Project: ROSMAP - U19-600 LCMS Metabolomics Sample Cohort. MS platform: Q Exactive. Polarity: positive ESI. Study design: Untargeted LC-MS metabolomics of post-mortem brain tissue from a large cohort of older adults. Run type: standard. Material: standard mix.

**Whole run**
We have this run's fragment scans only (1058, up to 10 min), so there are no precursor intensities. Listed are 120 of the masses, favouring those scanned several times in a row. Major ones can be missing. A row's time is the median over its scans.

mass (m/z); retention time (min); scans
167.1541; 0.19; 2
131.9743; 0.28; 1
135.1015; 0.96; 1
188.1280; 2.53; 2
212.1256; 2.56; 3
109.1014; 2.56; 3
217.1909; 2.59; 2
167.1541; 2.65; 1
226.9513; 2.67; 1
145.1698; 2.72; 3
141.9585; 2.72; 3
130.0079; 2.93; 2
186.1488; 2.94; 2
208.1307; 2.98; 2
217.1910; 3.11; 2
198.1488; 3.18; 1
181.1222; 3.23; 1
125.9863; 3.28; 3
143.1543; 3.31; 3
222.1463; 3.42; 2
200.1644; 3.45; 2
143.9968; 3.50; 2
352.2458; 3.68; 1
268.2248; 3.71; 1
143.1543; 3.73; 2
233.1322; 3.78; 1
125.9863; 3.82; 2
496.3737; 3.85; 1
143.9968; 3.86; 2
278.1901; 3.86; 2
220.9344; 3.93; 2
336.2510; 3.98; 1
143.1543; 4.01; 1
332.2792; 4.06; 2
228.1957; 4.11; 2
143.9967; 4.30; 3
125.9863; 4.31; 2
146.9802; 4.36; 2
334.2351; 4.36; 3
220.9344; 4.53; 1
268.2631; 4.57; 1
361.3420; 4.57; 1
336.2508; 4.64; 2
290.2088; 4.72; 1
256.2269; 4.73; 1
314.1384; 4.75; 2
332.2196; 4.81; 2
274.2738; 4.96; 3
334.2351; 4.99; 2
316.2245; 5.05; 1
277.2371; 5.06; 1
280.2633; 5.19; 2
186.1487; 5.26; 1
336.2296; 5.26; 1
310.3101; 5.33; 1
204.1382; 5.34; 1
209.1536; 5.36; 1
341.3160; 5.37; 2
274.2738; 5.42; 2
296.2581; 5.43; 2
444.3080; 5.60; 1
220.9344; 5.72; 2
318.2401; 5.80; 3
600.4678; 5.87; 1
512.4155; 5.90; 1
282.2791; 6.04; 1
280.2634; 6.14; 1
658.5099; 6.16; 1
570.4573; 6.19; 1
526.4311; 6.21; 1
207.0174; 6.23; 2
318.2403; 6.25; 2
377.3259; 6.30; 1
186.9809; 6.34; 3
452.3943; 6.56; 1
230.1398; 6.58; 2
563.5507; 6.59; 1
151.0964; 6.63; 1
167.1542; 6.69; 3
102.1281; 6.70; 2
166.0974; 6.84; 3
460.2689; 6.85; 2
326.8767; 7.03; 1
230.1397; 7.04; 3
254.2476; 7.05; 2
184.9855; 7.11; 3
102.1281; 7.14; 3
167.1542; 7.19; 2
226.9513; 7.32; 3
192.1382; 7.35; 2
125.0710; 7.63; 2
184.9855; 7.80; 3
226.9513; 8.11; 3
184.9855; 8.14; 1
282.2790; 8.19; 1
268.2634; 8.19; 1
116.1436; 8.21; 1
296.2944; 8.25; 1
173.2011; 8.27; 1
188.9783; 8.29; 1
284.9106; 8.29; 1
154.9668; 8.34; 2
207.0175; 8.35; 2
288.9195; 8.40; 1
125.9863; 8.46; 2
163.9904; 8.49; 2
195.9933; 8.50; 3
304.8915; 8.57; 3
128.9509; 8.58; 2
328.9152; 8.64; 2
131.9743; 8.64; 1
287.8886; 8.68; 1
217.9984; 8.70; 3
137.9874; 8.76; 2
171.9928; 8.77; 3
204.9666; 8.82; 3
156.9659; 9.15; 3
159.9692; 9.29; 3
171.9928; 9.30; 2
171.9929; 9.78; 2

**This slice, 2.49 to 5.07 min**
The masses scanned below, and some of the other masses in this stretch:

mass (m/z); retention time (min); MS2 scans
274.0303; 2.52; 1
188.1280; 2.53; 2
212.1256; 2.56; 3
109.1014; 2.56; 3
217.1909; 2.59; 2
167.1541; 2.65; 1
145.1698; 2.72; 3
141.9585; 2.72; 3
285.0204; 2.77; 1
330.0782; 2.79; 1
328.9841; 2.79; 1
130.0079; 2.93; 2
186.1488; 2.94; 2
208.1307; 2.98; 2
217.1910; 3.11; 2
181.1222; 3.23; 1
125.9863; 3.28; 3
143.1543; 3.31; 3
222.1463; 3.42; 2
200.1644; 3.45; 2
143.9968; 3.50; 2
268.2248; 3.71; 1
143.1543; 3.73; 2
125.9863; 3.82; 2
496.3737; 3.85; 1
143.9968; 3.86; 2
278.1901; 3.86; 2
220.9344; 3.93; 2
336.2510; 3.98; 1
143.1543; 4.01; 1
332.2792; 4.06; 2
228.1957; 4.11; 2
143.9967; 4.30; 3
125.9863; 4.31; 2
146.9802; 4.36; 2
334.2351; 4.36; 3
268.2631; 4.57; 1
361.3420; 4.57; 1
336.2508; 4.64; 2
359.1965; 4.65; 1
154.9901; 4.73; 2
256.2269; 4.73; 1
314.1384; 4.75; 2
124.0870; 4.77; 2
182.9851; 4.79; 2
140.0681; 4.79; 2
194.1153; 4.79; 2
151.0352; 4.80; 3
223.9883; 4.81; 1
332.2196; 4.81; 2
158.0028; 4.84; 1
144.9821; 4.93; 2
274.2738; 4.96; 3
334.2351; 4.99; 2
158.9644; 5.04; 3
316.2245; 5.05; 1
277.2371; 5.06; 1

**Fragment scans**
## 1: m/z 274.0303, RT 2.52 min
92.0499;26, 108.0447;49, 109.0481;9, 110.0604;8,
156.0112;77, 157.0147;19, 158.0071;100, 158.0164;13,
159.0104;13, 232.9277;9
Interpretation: No confident formula. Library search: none.

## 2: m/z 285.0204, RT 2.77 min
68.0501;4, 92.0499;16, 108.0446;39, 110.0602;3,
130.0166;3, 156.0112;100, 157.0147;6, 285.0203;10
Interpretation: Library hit: Sulfachloropyridazine; C10H9ClN4O2S; [M+H]+; Nc1ccc(S(=O)(=O)Nc2ccc(Cl)nn2)cc1. The spectrum does not separate it from Sulfaclozine (Nc1ccc(S(=O)(=O)Nc2cncc(Cl)n2)cc1).
Peak formulas, by exact mass:
m/z 68.0501 C4H6N+
m/z 92.0499 C6H6N+
m/z 108.0446 C6H6NO+
m/z 110.0602 C6H8NO+
m/z 130.0166 C4H5ClN3+
m/z 156.0112 C6H6NO2S+
m/z 285.0203 precursor

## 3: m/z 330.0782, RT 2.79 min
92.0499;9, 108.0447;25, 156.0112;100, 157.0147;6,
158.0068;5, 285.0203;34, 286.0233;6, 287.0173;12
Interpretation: Mass differences fit C2H7N to 285.0203. No confident formula. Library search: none.

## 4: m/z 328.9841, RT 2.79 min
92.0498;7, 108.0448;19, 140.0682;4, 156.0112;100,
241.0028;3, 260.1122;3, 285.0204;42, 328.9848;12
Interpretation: Appears at about the same time as scan 2, and the two masses fit one molecule, C10H9ClN4O2S, as [M+H]+ there and [M+2Na-H]+ here. Going by this scan only: No confident formula. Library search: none.

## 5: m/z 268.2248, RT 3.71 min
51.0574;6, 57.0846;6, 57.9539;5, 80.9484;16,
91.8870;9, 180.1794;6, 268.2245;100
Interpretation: Best ion formula, uncertain: C14H31NNaO2+. This ion alone may not settle the call.

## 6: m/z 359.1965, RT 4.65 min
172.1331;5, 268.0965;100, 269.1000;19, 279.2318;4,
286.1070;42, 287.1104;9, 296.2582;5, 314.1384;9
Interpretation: Best ion formula, uncertain: C20H27N2O4+. Much of the strong signal is not assigned to this ion.

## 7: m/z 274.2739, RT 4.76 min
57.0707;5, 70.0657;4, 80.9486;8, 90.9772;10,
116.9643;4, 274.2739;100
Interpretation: The ion is C16H36NO2+.

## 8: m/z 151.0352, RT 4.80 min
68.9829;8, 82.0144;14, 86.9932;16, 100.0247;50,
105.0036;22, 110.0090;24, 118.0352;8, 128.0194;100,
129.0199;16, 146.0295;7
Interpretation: Reads as magnesium adduct ion (MgC5H7N2O2+). Estimated probability 0.79.

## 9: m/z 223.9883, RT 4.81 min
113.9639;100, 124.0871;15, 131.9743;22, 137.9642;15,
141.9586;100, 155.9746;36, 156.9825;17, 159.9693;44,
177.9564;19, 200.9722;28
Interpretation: Likely inorganic or metal-containing ion. Estimated probability 0.80.

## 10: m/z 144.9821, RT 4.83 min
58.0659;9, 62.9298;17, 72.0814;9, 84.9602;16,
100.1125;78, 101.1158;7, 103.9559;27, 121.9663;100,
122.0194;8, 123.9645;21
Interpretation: Likely inorganic or metal-containing ion. Estimated probability 0.80.

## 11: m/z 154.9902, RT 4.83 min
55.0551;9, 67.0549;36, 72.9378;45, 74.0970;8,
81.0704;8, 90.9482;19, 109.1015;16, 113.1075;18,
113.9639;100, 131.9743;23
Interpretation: Reads as iron adduct ion (FeC4H7N2O+). Estimated probability 0.94.

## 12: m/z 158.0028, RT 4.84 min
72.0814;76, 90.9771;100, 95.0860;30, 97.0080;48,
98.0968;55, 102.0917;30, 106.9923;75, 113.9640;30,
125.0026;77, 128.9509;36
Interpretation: No confident formula. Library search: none.

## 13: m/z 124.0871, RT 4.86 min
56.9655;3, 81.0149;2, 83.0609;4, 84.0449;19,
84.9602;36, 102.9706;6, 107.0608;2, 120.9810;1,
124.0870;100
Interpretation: Best ion formula, uncertain: C6H10N3+. A better scan would help confirm this.

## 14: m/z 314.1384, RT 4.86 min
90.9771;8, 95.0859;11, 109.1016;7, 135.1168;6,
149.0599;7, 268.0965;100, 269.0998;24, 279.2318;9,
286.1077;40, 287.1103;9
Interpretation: Tentatively Coumarin 314, CCOC(=O)c1cc2cc3c4c(c2oc1=O)CCCN4CCC3 (C18H19NO4, [M+H]+). Estimated probability 0.52. Class: Coumarins and derivatives.
Peak formulas, by exact mass:
m/z 95.0859 C7H11+
m/z 109.1016 C8H13+
m/z 135.1168 C10H15+
m/z 149.0599 C9H9O2+
m/z 268.0965 C16H14NO3+ (loss of C2H6O)
m/z 286.1077 C16H16NO4+ (loss of C2H4)
Ranked candidates for C18H19NO4 [M+H]+:
Coumarin 314, CCOC(=O)c1cc2cc3c4c(c2oc1=O)CCCN4CCC3 (52%)
something else (48%)

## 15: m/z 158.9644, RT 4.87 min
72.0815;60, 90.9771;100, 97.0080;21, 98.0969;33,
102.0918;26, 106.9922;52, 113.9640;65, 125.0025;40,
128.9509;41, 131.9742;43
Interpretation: Likely salt cluster ion. A better scan would help confirm this. Estimated probability 0.78.

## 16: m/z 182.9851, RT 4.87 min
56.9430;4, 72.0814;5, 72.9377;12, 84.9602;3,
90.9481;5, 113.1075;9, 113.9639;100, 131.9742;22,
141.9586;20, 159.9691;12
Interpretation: Likely inorganic or metal-containing ion. Estimated probability 0.80.

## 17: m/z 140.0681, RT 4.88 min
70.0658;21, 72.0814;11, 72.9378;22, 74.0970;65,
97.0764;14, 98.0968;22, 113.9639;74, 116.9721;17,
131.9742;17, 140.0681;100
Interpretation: No confident formula. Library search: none.

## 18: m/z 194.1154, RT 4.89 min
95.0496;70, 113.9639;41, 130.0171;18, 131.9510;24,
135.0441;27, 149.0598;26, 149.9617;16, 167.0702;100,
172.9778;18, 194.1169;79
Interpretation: Likely inorganic or metal-containing ion. A better scan would help confirm this. Estimated probability 0.78.

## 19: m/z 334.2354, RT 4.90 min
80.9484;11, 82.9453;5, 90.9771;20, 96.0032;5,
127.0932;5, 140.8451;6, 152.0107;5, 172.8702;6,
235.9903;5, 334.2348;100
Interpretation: The ion is C18H33NNaO3+. This ion alone may not settle the call.

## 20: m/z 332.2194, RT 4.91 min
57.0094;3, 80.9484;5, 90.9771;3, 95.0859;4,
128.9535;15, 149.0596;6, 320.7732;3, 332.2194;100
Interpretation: Best ion formula, uncertain: C18H31NNaO3+. A better scan would help confirm this.

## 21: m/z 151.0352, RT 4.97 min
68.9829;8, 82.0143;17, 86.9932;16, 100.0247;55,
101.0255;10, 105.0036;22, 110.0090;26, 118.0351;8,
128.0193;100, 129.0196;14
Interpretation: Reads as magnesium adduct ion (MgC5H7N2O2+). Estimated probability 0.79.

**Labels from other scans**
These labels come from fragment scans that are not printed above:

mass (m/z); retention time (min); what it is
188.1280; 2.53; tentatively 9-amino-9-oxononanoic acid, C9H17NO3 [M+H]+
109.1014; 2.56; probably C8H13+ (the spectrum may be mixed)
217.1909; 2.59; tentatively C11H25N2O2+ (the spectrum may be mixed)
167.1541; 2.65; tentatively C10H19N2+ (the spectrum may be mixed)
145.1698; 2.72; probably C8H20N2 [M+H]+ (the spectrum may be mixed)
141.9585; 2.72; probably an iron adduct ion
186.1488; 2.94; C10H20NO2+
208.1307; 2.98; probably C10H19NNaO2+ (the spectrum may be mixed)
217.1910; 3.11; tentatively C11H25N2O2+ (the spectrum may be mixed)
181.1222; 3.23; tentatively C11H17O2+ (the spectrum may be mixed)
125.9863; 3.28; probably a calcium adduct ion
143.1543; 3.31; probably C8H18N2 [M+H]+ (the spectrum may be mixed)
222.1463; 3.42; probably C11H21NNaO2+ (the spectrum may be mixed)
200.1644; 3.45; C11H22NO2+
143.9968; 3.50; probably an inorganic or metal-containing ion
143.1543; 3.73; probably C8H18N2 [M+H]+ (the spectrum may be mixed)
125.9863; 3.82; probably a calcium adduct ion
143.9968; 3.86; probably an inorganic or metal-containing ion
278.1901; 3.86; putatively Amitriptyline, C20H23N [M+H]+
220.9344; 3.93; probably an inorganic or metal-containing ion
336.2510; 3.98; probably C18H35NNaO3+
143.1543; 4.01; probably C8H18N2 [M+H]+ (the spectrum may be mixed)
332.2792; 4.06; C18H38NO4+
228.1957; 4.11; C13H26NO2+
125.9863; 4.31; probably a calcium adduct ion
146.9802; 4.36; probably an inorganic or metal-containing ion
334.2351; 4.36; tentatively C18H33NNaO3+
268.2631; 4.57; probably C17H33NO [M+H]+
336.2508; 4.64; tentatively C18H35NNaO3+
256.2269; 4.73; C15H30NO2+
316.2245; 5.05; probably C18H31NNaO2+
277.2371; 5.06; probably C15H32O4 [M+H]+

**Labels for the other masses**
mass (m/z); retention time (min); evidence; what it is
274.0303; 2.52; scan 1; unlabelled
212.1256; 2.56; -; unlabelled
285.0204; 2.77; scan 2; putatively Sulfachloropyridazine or an isomer, C10H9ClN4O2S [M+H]+, often an added standard
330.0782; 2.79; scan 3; unlabelled
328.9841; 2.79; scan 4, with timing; probably [M+2Na-H]+ of the molecule that gives 285.0204 (putatively Sulfachloropyridazine or an isomer), often an added standard
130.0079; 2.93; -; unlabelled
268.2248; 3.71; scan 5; tentatively C14H31NNaO2+
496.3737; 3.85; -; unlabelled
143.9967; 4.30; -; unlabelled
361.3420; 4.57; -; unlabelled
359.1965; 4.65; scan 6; tentatively C20H27N2O4+ (the spectrum may be mixed)
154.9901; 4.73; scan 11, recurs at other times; probably an iron adduct ion (perhaps background, or a peak's tail)
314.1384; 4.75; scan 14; tentatively Coumarin 314, C18H19NO4 [M+H]+, usually a lab contaminant
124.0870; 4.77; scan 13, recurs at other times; tentatively C6H10N3+ (perhaps background, or a peak's tail)
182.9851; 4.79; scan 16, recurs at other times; probably an inorganic or metal-containing ion (perhaps background, or a peak's tail)
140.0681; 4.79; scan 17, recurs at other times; unlabelled (perhaps background, or a peak's tail)
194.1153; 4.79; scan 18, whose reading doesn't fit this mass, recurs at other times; unlabelled (perhaps background, or a peak's tail)
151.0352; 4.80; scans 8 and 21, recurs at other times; probably a magnesium adduct ion (perhaps background, or a peak's tail)
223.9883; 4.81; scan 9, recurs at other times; probably an inorganic or metal-containing ion (perhaps background, or a peak's tail)
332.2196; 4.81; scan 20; tentatively C18H31NNaO3+
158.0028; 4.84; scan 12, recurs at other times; unlabelled (perhaps background, or a peak's tail)
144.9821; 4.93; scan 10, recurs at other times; probably an inorganic or metal-containing ion (perhaps background, or a peak's tail)
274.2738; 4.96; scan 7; probably C16H36NO2+
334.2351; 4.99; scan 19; probably C18H33NNaO3+
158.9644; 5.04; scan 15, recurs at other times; probably a salt cluster ion (perhaps background, or a peak's tail)

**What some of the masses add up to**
- At 2.77 min, 2 masses probably come from one molecule, putatively Sulfachloropyridazine or an isomer (C10H9ClN4O2S), often an added standard: 285.0204 [M+H]+ and 328.9841 [M+2Na-H]+.